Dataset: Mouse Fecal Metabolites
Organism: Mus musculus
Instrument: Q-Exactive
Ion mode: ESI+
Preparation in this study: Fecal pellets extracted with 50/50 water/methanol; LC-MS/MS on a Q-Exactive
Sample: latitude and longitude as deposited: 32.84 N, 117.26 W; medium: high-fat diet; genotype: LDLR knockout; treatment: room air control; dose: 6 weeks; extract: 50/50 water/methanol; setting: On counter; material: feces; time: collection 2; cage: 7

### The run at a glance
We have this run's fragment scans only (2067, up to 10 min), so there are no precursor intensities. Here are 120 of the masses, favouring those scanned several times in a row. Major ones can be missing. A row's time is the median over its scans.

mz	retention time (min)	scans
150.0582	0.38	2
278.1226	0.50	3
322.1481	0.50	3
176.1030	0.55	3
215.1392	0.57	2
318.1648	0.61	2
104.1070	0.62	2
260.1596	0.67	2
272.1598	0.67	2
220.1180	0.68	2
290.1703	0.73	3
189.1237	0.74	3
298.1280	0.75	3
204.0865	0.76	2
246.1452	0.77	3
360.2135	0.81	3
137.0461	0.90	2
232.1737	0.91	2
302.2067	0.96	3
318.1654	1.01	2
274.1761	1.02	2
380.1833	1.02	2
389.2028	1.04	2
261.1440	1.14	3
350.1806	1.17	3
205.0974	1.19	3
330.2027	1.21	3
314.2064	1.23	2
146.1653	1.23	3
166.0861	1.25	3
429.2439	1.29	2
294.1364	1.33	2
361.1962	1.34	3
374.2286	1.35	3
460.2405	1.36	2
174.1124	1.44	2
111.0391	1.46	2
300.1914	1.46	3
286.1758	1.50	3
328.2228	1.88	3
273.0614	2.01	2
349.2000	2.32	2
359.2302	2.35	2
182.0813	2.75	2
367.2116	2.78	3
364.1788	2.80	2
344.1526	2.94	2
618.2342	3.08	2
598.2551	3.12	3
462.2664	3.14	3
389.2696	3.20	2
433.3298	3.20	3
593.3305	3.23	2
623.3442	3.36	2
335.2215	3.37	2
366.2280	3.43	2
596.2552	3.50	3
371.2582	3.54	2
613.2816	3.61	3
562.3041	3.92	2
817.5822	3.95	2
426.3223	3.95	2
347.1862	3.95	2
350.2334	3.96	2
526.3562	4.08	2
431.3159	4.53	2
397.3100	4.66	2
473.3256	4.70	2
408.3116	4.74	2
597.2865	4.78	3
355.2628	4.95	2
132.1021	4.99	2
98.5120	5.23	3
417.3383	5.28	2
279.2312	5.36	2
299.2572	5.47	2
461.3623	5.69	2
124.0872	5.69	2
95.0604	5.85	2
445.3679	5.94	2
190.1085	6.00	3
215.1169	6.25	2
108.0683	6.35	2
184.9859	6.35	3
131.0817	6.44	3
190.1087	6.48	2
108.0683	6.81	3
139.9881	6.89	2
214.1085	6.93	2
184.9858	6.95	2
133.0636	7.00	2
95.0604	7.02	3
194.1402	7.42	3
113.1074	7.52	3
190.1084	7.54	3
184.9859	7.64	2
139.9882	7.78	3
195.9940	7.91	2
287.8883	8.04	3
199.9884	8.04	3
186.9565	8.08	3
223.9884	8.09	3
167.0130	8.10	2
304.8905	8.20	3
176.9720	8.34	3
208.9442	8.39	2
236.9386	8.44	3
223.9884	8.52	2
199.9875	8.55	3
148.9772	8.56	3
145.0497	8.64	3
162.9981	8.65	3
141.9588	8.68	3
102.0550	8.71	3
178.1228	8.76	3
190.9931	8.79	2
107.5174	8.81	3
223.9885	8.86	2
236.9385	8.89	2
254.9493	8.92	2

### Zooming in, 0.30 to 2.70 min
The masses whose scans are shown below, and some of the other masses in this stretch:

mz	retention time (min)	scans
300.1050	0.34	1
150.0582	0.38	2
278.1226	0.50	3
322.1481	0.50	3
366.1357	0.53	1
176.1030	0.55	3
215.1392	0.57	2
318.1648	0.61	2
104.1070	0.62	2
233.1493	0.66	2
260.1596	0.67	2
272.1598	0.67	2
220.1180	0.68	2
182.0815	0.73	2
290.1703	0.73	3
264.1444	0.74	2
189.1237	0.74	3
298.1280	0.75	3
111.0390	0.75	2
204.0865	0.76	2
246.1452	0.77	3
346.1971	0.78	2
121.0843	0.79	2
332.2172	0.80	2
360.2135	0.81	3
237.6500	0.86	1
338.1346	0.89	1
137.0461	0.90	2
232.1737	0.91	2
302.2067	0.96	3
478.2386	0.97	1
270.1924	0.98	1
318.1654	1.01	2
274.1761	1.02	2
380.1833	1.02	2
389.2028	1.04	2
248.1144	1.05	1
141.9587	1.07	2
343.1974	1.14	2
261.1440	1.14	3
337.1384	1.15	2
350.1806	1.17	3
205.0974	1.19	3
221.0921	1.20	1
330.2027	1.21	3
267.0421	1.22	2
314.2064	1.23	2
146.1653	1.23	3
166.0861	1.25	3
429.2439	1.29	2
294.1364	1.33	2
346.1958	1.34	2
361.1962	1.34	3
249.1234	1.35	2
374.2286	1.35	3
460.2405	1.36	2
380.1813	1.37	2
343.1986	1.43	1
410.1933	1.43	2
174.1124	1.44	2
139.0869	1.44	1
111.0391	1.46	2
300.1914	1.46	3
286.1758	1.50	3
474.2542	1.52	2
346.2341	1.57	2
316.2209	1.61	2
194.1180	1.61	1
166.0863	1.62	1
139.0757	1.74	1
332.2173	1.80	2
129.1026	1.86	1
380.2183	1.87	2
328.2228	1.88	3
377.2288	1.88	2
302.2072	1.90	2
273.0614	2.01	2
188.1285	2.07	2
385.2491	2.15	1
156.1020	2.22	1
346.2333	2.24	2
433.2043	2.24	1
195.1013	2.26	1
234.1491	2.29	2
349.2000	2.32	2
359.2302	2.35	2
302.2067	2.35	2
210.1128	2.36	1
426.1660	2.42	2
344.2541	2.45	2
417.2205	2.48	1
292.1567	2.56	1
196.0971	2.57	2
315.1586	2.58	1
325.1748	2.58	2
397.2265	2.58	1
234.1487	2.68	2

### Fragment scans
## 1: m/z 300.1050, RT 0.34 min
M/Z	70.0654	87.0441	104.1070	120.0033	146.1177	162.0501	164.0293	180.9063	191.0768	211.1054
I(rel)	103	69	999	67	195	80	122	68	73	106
Ion formula probably C11H19NNaO7+. Another ion of the same compound would help confirm this.
Annotated peaks:
- 146.1177 C7H16NO2+
- 104.1070 C5H14NO+
- 87.0441 C4H7O2+
- 70.0654 C4H8N+

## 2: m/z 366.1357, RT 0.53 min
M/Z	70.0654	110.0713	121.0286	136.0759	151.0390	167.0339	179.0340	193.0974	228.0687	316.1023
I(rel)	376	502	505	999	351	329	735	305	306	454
Low-mass fragments fit 70.0654 C4H8N+.

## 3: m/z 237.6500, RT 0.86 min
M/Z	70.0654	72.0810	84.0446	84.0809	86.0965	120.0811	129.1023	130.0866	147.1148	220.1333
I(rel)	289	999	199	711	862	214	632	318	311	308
No confident match or formula.

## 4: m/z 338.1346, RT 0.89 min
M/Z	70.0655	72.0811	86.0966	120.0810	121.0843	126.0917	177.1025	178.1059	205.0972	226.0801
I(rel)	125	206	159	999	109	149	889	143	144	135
Likely formula C15H19N3O6 ([M+H]+, ion C15H20N3O6+).
Ranked candidates for C15H19N3O6 [M+H]+:
- Gly-Phe-Asp, NCC(=O)NC(Cc1ccccc1)C(=O)NC(CC(=O)O)C(=O)O: 49%
- other: 51%
Annotated peaks:
- 205.0972 C11H13N2O2+
- 177.1025 C10H13N2O+
- 126.0917 C7H12NO+
- 120.0810 C8H10N+
- 86.0966 C5H12N+
- 72.0811 C4H10N+
- 70.0655 C4H8N+

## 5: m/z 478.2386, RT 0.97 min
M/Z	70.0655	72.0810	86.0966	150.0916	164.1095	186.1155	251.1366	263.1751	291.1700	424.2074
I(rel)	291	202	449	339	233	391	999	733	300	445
Mass differences fit 3 H2O to 424.2074. Low-mass fragments fit 86.0966 C5H12N+, 72.0810 C4H10N+, 70.0655 C4H8N+.

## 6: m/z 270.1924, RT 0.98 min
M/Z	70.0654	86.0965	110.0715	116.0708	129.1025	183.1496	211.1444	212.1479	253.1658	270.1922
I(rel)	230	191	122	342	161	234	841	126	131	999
Likely formula C12H23N5O2 ([M+H]+, ion C12H24N5O2+). Likely class: Carboxylic acids and derivatives.
Ranked candidates for C12H23N5O2 [M+H]+:
- cyclo(L-Leu-Arg), CC(C)CC1NC(=O)C(CCCNC(=N)N)NC1=O: 36%
- CCC(C)C1NC(=O)C(CCCNC(=N)N)NC1=O (in silico): 8%
- other: 56%
Annotated peaks:
- 270.1922 C12H24N5O2+ (precursor)
- 253.1658 C12H21N4O2+
- 211.1444 C11H19N2O2+
- 183.1496 C10H19N2O+
- 129.1025 C6H13N2O+
- 116.0708 C5H10NO2+
- 110.0715 C5H8N3+
- 86.0965 C5H12N+
- 70.0654 C4H8N+

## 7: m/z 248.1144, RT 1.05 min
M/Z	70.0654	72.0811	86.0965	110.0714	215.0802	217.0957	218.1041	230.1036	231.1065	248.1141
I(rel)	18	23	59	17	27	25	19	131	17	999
Likely formula C11H13N5O2 ([M+H]+, ion C11H14N5O2+).
Annotated peaks:
- 248.1141 C11H14N5O2+ (precursor)
- 230.1036 C11H12N5O+
- 218.1041 C10H12N5O+
- 217.0957 C10H11N5O+•
- 215.0802 C10H9N5O+•
- 110.0714 C5H8N3+
- 72.0811 C4H10N+
- 70.0654 C4H8N+

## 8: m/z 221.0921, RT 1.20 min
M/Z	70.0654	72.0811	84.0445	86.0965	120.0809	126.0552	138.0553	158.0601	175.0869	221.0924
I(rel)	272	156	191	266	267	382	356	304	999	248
The ion is C11H13N2O3+.
Annotated peaks:
- 221.0924 C11H13N2O3+ (precursor)
- 175.0869 C10H11N2O+
- 158.0601 C10H8NO+
- 138.0553 C7H8NO2+
- 126.0552 C6H8NO2+
- 120.0809 C8H10N+
- 84.0445 C4H6NO+
- 70.0654 C4H8N+

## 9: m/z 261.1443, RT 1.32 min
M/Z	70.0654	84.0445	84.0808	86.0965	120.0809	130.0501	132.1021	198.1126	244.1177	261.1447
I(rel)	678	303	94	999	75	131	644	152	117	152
[M+H]+ of C11H20N2O5. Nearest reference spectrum gamma-Glutamylleucine, CC(C)CC(N=C(O)CCC(N)C(=O)O)C(=O)O; the fit is partial, so an isomer is as likely.
Annotated peaks:
- 261.1447 C11H21N2O5+ (precursor)
- 244.1177 C11H18NO5+
- 198.1126 C10H16NO3+
- 132.1021 C6H14NO2+
- 130.0501 C5H8NO3+
- 86.0965 C5H12N+
- 84.0445 C4H6NO+

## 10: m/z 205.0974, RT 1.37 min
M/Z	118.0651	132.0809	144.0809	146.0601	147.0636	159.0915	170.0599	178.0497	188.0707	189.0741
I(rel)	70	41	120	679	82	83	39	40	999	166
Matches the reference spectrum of Tryptophan. Formula C11H12N2O2, ion [M+H]+, structure NC(Cc1c[nH]c2ccccc12)C(=O)O. The spectrum does not separate it from O=C(O)CNCc1c[nH]c2ccccc12.
Annotated peaks:
- 188.0707 C11H10NO2+
- 170.0599 C11H8NO+
- 159.0915 C10H11N2+
- 146.0601 C9H8NO+
- 144.0809 C10H10N+
- 132.0809 C9H10N+
- 118.0651 C8H8N+

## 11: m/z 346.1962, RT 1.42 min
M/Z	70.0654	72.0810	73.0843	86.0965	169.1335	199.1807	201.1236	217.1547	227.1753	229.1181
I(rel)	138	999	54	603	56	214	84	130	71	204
Likely formula C15H27N3O6 ([M+H]+, ion C15H28N3O6+).
Annotated peaks:
- 229.1181 C10H17N2O4+
- 227.1753 C12H23N2O2+
- 217.1547 C10H21N2O3+
- 201.1236 C9H17N2O3+
- 199.1807 C11H23N2O+
- 169.1335 C9H17N2O+
- 86.0965 C5H12N+
- 72.0810 C4H10N+
- 70.0654 C4H8N+

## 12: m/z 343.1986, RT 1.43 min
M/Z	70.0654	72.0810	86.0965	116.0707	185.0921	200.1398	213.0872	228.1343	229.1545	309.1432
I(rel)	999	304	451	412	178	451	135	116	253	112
Likely formula C15H26N4O5 ([M+H]+, ion C15H27N4O5+). Likely class: Carboxylic acids and derivatives.
Ranked candidates for C15H26N4O5 [M+H]+:
- Asn-Ile-Pro, CCC(C)C(NC(=O)C(N)CC(N)=O)C(=O)N1CCCC1C(=O)O: 12%
- Asn-Leu-Pro, CC(C)CC(NC(=O)C(N)CC(N)=O)C(=O)N1CCCC1C(=O)O: 6%
- other: 82%
Annotated peaks:
- 229.1545 C11H21N2O3+
- 228.1343 C10H18N3O3+
- 213.0872 C9H13N2O4+
- 200.1398 C9H18N3O2+
- 185.0921 C8H13N2O3+
- 116.0707 C5H10NO2+
- 86.0965 C5H12N+
- 72.0810 C4H10N+
- 70.0654 C4H8N+

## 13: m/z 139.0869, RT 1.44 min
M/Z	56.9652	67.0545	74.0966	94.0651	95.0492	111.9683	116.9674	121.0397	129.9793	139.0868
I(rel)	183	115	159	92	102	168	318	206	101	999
Likely formula C7H10N2O ([M+H]+, ion C7H11N2O+).

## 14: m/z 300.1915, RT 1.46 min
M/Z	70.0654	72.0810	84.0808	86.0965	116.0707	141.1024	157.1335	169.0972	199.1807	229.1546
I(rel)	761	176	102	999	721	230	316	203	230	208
Likely formula C14H25N3O4 ([M+H]+, ion C14H26N3O4+).
Ranked candidates for C14H25N3O4 [M+H]+:
- Ala-Ile-Pro, CCC(C)C(NC(=O)C(C)N)C(=O)N1CCCC1C(=O)O: 50%
- Ala-Leu-Pro, CC(C)CC(NC(=O)C(C)N)C(=O)N1CCCC1C(=O)O: 4%
- Leu-Ala-Pro, CC(C)CC(N)C(=O)NC(C)C(=O)N1CCCC1C(=O)O: 3%
- other: 43%
Annotated peaks:
- 229.1546 C11H21N2O3+
- 199.1807 C11H23N2O+
- 169.0972 C8H13N2O2+
- 157.1335 C8H17N2O+
- 141.1024 C7H13N2O+
- 116.0707 C5H10NO2+
- 86.0965 C5H12N+
- 84.0808 C5H10N+
- 72.0810 C4H10N+
- 70.0654 C4H8N+

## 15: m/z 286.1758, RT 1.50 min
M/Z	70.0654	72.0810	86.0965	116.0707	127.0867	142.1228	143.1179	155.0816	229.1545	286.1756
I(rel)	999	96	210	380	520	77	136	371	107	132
Likely formula C13H23N3O4 ([M+H]+, ion C13H24N3O4+).
Ranked candidates for C13H23N3O4 [M+H]+:
- Gly-Pro-Ile, CCC(C)C(NC(=O)C1CCCN1C(=O)CN)C(=O)O: 15%
- Gly-Pro-Leu, CC(C)CC(NC(=O)C1CCCN1C(=O)CN)C(=O)O: 10%
- other: 75%
Annotated peaks:
- 286.1756 C13H24N3O4+ (precursor)
- 229.1545 C11H21N2O3+
- 155.0816 C7H11N2O2+
- 143.1179 C7H15N2O+
- 142.1228 C8H16NO+
- 127.0867 C6H11N2O+
- 116.0707 C5H10NO2+
- 86.0965 C5H12N+
- 72.0810 C4H10N+
- 70.0654 C4H8N+

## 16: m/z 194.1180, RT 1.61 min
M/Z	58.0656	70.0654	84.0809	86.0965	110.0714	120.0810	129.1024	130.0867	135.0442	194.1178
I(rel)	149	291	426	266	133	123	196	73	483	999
The ion is C11H16NO2+.
Annotated peaks:
- 194.1178 C11H16NO2+ (precursor)
- 135.0442 C8H7O2+
- 130.0867 C6H12NO2+
- 120.0810 C8H10N+
- 86.0965 C5H12N+
- 84.0809 C5H10N+
- 70.0654 C4H8N+
- 58.0656 C3H8N+

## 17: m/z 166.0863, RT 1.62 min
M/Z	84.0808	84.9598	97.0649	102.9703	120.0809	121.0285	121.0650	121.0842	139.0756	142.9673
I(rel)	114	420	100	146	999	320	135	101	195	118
Likely formula C9H11NO2 ([M+H]+, ion C9H12NO2+).
Ranked candidates:
- Cinnamic acid, O=C(O)C=Cc1ccccc1 as [M+NH4]+: 10%
- Phenylalanine, NC(Cc1ccccc1)C(=O)O as [M+H]+: 3%
- other: 87%
Annotated peaks:
- 139.0756 C8H11O2+
- 121.0650 C8H9O+
- 121.0285 C7H5O2+
- 120.0809 C8H10N+
- 97.0649 C6H9O+
- 84.0808 C5H10N+

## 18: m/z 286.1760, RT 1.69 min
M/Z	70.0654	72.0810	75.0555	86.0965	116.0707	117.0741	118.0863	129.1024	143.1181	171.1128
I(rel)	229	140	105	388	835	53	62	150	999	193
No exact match. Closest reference: Leucylproline, CC(C)CC(N)C(=O)N1CCCC1C(=O)O ([M+H]+ 229.1547), shifted by +57.0215 (+C2H3NO). That gives C13H23N3O4 ([M+H]+). The link is tentative.
Annotated peaks:
- 143.1181 C7H15N2O+
- 129.1024 C6H13N2O+
- 116.0707 C5H10NO2+
- 86.0965 C5H12N+
- 72.0810 C4H10N+
- 70.0654 C4H8N+

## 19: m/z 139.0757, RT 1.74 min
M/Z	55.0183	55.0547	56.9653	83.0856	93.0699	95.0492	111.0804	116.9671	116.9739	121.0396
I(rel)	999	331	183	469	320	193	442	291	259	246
The ion is C8H11O2+.
Annotated peaks:
- 111.0804 C7H11O+
- 95.0492 C6H7O+
- 93.0699 C7H9+
- 83.0856 C6H11+
- 55.0547 C4H7+
- 55.0183 C3H3O+

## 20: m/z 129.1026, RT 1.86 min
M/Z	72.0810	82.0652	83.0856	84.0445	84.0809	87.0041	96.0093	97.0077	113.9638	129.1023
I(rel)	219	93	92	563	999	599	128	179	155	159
The ion is C6H13N2O+. May be an in-source fragment.
Annotated peaks:
- 129.1023 C6H13N2O+ (precursor)
- 84.0809 C5H10N+
- 84.0445 C4H6NO+
- 82.0652 C5H8N+
- 72.0810 C4H10N+

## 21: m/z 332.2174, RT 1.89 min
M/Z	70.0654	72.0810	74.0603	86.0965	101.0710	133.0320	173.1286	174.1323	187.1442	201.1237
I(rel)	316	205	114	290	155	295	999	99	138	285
Likely formula C15H29N3O5 ([M+H]+, ion C15H30N3O5+).
Ranked candidates for C15H29N3O5 [M+H]+:
- Thr-Val-Ile, CCC(C)C(NC(=O)C(NC(=O)C(N)C(C)O)C(C)C)C(=O)O: 24%
- Thr-Val-Leu, CC(C)CC(NC(=O)C(NC(=O)C(N)C(C)O)C(C)C)C(=O)O: 17%
- other: 59%
Annotated peaks:
- 201.1237 C9H17N2O3+
- 187.1442 C9H19N2O2+
- 173.1286 C8H17N2O2+
- 101.0710 C4H9N2O+
- 86.0965 C5H12N+
- 74.0603 C3H8NO+
- 72.0810 C4H10N+
- 70.0654 C4H8N+

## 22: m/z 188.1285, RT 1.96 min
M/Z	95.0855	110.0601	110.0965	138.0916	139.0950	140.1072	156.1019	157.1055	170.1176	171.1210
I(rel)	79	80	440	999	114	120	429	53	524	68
Likely formula C9H17NO3 ([M+H]+, ion C9H18NO3+).
Annotated peaks:
- 170.1176 C9H16NO2+
- 156.1019 C8H14NO2+
- 140.1072 C8H14NO+
- 138.0916 C8H12NO+
- 110.0965 C7H12N+
- 110.0601 C6H8NO+
- 95.0855 C7H11+

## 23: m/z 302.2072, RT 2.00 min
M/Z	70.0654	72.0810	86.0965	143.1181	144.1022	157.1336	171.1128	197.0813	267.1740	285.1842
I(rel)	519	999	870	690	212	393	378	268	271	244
Likely formula C14H27N3O4 ([M+H]+, ion C14H28N3O4+).
Ranked candidates for C14H27N3O4 [M+H]+:
- Ala-Ile-Val, CCC(C)C(NC(=O)C(C)N)C(=O)NC(C(=O)O)C(C)C: 8%
- Ala-Val-Ile, CCC(C)C(NC(=O)C(NC(=O)C(C)N)C(C)C)C(=O)O: 7%
- other: 85%
Annotated peaks:
- 171.1128 C8H15N2O2+
- 157.1336 C8H17N2O+
- 144.1022 C7H14NO2+
- 143.1181 C7H15N2O+
- 86.0965 C5H12N+
- 72.0810 C4H10N+
- 70.0654 C4H8N+

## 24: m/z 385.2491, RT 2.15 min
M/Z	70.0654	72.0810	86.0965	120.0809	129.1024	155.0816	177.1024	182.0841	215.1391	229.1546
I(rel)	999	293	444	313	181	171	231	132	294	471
Low-mass fragments fit 120.0809 C8H10N+, 86.0965 C5H12N+, 72.0810 C4H10N+, 70.0654 C4H8N+. Candidate ion formulas, none certain: C23H33N2O3+, score 0.45.

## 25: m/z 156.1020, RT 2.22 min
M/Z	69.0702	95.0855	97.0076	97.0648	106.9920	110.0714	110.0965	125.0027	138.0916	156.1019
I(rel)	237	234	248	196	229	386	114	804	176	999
The ion is C8H14NO2+.

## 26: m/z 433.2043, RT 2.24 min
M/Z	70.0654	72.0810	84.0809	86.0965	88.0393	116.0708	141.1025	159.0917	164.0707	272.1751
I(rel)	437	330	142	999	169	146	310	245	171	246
Tentatively CCC(C)C(N)C(=O)NC(Cc1c[nH]c2ccccc12)C(=O)NC(CC(=O)O)C(=O)O or a related isomer (C21H28N4O6, [M+H]+).
Ranked candidates for C21H28N4O6 [M+H]+:
- CCC(C)C(N)C(=O)NC(Cc1c[nH]c2ccccc12)C(=O)NC(CC(=O)O)C(=O)O: 34%
- CC(C)CC(N)C(=O)NC(Cc1c[nH]c2ccccc12)C(=O)NC(CC(=O)O)C(=O)O: 17%
- other: 49%
Annotated peaks:
- 272.1751 C16H22N3O+
- 164.0707 C9H10NO2+
- 159.0917 C10H11N2+
- 141.1025 C7H13N2O+
- 116.0708 C5H10NO2+
- 88.0393 C3H6NO2+
- 86.0965 C5H12N+
- 84.0809 C5H10N+
- 72.0810 C4H10N+
- 70.0654 C4H8N+

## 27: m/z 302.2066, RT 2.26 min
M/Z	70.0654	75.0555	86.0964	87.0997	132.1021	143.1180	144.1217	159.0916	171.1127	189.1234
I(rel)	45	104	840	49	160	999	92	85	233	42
Likely formula C14H27N3O4 ([M+H]+, ion C14H28N3O4+).
Ranked candidates for C14H27N3O4 [M+H]+:
- Gly-Ile-Ile, CCC(C)C(NC(=O)C(NC(=O)CN)C(C)CC)C(=O)O: 17%
- Gly-Leu-Ile, CCC(C)C(NC(=O)C(CC(C)C)NC(=O)CN)C(=O)O: 5%
- Gly-Ile-Leu, CCC(C)C(NC(=O)CN)C(=O)NC(CC(C)C)C(=O)O: 4%
- other: 74%
Annotated peaks:
- 189.1234 C8H17N2O3+
- 171.1127 C8H15N2O2+
- 159.0916 C10H11N2+
- 143.1180 C7H15N2O+
- 132.1021 C6H14NO2+
- 86.0964 C5H12N+
- 75.0555 C2H7N2O+
- 70.0654 C4H8N+

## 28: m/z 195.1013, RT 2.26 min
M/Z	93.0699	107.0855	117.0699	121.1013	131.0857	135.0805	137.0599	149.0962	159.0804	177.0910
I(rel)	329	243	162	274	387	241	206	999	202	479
The ion is C11H15O3+.
Annotated peaks:
- 177.0910 C11H13O2+
- 159.0804 C11H11O+
- 149.0962 C10H13O+
- 137.0599 C8H9O2+
- 135.0805 C9H11O+
- 131.0857 C10H11+
- 121.1013 C9H13+
- 117.0699 C9H9+
- 107.0855 C8H11+
- 93.0699 C7H9+

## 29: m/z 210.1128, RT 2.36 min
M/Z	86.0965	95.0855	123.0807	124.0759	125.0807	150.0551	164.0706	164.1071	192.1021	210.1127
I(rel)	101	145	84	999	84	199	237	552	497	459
Likely formula C11H15NO3 ([M+H]+, ion C11H16NO3+).
Annotated peaks:
- 210.1127 C11H16NO3+ (precursor)
- 192.1021 C11H14NO2+
- 164.1071 C10H14NO+
- 164.0706 C9H10NO2+
- 150.0551 C8H8NO2+
- 124.0759 C7H10NO+
- 123.0807 C8H11O+
- 95.0855 C7H11+
- 86.0965 C5H12N+

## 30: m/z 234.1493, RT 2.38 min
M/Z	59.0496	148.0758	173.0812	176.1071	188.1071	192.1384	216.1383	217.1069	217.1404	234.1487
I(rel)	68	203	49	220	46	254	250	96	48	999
The ion is C14H20NO2+.
Annotated peaks:
- 234.1487 C14H20NO2+ (precursor)
- 216.1383 C14H18NO+
- 192.1384 C12H18NO+
- 188.1071 C12H14NO+
- 176.1071 C11H14NO+
- 148.0758 C9H10NO+
- 59.0496 C3H7O+

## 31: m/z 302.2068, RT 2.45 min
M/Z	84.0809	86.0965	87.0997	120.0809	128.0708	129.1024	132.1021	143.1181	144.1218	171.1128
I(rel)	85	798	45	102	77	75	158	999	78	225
Likely formula C14H27N3O4 ([M+H]+, ion C14H28N3O4+).
Ranked candidates for C14H27N3O4 [M+H]+:
- Gly-Ile-Ile, CCC(C)C(NC(=O)C(NC(=O)CN)C(C)CC)C(=O)O: 17%
- Gly-Leu-Ile, CCC(C)C(NC(=O)C(CC(C)C)NC(=O)CN)C(=O)O: 5%
- Gly-Ile-Leu, CCC(C)C(NC(=O)CN)C(=O)NC(CC(C)C)C(=O)O: 4%
- other: 74%
Annotated peaks:
- 171.1128 C8H15N2O2+
- 143.1181 C7H15N2O+
- 132.1021 C6H14NO2+
- 129.1024 C6H13N2O+
- 128.0708 C6H10NO2+
- 120.0809 C8H10N+
- 86.0965 C5H12N+
- 84.0809 C5H10N+

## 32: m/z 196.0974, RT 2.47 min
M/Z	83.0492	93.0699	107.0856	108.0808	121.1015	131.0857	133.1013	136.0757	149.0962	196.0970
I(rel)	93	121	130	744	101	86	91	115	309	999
The ion is C10H14NO3+.
Annotated peaks:
- 196.0970 C10H14NO3+ (precursor)
- 136.0757 C8H10NO+
- 121.1015 C9H13+
- 108.0808 C7H10N+
- 107.0856 C8H11+
- 93.0699 C7H9+
- 83.0492 C5H7O+

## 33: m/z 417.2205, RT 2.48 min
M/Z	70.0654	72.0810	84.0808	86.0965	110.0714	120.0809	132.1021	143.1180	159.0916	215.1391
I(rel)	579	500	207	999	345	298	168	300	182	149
Low-mass fragments fit 159.0916 C10H11N2+, 120.0809 C8H10N+, 86.0965 C5H12N+, 84.0808 C5H10N+, 72.0810 C4H10N+, 70.0654 C4H8N+.

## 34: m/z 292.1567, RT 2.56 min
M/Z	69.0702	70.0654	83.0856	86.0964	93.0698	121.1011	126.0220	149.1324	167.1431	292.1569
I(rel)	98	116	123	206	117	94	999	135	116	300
A weak lead: FA 11:1 amide of taurine, C13H25NO4S, [M+H]+.
Annotated peaks:
- 292.1569 C13H26NO4S+ (precursor)
- 167.1431 C11H19O+
- 149.1324 C11H17+
- 126.0220 C2H8NO3S+
- 121.1011 C9H13+
- 93.0698 C7H9+
- 86.0964 C5H12N+
- 83.0856 C6H11+
- 70.0654 C4H8N+
- 69.0702 C5H9+

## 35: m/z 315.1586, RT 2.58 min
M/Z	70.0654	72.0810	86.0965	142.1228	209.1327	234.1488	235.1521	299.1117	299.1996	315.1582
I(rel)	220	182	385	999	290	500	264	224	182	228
Low-mass fragments fit 86.0965 C5H12N+, 72.0810 C4H10N+, 70.0654 C4H8N+.

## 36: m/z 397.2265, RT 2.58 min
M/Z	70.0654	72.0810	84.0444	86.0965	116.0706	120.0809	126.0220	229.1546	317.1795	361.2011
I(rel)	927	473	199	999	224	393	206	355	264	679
Low-mass fragments fit 120.0809 C8H10N+, 116.0706 C5H10NO2+, 86.0965 C5H12N+, 84.0444 C4H6NO+, 72.0810 C4H10N+, 70.0654 C4H8N+.

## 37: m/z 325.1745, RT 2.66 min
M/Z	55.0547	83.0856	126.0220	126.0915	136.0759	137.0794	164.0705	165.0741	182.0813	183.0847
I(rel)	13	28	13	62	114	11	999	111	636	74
Ion formula probably C16H25N2O5+. The call may need more than this one scan.
Annotated peaks:
- 182.0813 C9H12NO3+
- 164.0705 C9H10NO2+
- 136.0759 C8H10NO+
- 126.0915 C7H12NO+

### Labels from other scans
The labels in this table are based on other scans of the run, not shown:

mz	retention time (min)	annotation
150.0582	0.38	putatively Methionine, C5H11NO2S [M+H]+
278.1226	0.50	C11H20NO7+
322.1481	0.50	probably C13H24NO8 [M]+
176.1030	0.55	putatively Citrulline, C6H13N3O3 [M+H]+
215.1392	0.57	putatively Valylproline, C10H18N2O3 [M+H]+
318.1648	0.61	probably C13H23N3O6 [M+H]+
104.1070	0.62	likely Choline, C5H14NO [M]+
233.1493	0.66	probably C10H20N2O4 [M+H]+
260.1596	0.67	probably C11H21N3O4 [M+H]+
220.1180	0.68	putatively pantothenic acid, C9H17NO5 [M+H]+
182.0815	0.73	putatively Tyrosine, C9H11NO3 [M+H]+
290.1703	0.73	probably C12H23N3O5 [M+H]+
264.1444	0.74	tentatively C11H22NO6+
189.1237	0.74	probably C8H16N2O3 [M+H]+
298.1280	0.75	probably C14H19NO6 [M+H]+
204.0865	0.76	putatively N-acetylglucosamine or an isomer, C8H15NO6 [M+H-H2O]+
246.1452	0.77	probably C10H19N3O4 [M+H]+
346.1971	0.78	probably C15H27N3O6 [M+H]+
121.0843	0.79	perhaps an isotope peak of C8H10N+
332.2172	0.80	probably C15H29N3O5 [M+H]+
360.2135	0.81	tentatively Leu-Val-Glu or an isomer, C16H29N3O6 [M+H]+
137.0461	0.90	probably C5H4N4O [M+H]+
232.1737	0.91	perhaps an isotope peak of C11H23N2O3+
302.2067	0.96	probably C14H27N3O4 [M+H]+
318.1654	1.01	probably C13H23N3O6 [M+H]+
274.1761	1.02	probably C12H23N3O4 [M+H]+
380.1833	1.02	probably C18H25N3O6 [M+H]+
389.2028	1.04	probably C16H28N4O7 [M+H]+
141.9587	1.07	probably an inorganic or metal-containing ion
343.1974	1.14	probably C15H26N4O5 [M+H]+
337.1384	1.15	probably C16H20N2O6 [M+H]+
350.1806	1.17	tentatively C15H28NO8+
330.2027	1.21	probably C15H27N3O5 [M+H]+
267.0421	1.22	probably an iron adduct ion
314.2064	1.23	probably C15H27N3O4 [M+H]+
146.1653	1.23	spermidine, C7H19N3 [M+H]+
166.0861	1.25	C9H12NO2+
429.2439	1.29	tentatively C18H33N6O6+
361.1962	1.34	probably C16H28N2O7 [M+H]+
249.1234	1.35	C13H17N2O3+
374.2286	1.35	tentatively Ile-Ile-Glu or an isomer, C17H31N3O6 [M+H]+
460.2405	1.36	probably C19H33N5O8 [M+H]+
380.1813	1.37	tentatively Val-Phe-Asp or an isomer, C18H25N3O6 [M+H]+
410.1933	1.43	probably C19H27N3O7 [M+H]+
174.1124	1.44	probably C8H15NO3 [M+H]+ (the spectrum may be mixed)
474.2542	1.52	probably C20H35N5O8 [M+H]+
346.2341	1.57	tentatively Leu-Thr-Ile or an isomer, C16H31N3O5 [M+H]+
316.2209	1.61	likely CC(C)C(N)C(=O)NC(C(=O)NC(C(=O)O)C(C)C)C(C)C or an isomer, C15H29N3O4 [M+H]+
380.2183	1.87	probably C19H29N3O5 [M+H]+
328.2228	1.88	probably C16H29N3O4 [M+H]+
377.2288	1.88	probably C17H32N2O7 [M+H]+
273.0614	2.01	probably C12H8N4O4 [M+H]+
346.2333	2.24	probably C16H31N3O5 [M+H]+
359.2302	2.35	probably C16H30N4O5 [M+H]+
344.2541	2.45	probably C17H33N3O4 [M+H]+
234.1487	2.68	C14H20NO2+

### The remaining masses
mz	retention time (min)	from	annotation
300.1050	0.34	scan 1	tentatively C11H19NNaO7+
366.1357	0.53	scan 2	unknown
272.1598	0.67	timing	probably [M+H-H2O]+ of the molecule that gives 290.1703 (C12H23N3O5)
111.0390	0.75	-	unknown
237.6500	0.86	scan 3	unknown
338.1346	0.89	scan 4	probably C15H19N3O6 [M+H]+
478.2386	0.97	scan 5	unknown
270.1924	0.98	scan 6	probably C12H23N5O2 [M+H]+
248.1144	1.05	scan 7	probably C11H13N5O2 [M+H]+
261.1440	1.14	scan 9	tentatively gamma-Glutamylleucine or an isomer, C11H20N2O5 [M+H]+
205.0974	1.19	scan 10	putatively Tryptophan or an isomer, C11H12N2O2 [M+H]+
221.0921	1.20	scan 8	C11H13N2O3+
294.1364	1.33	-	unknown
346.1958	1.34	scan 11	probably C15H27N3O6 [M+H]+
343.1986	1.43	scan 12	probably C15H26N4O5 [M+H]+
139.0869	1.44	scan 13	probably C7H10N2O [M+H]+
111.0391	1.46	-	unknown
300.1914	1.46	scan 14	probably C14H25N3O4 [M+H]+
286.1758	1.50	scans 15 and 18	probably C13H23N3O4 [M+H]+
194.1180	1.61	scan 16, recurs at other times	C11H16NO2+ (perhaps background, or a peak's tail)
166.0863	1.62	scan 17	probably C9H11NO2 [M+H]+
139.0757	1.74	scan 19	C8H11O2+
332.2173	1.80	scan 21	probably C15H29N3O5 [M+H]+
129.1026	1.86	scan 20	C6H13N2O+
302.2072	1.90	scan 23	probably C14H27N3O4 [M+H]+
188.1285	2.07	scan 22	probably C9H17NO3 [M+H]+
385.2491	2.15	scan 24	unknown
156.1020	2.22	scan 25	probably C8H14NO2+
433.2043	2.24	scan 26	tentatively CCC(C)C(N)C(=O)NC(Cc1c[nH]c2ccccc12)C(=O)NC(CC(=O)O)C(=O)O or an isomer, C21H28N4O6 [M+H]+
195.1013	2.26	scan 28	C11H15O3+
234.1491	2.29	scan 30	C14H20NO2+
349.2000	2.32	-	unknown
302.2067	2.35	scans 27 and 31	probably C14H27N3O4 [M+H]+
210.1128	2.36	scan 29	probably C11H15NO3 [M+H]+
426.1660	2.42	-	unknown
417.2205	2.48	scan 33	unknown
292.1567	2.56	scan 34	tentatively FA 11:1 amide of taurine, C13H25NO4S [M+H]+
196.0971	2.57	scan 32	C10H14NO3+
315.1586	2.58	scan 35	unknown
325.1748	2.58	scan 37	tentatively C16H25N2O5+
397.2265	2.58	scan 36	unknown

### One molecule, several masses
- At 0.73 min, 2 masses probably come from one molecule, C12H23N3O5: 290.1703 [M+H]+ and 272.1598 [M+H-H2O]+.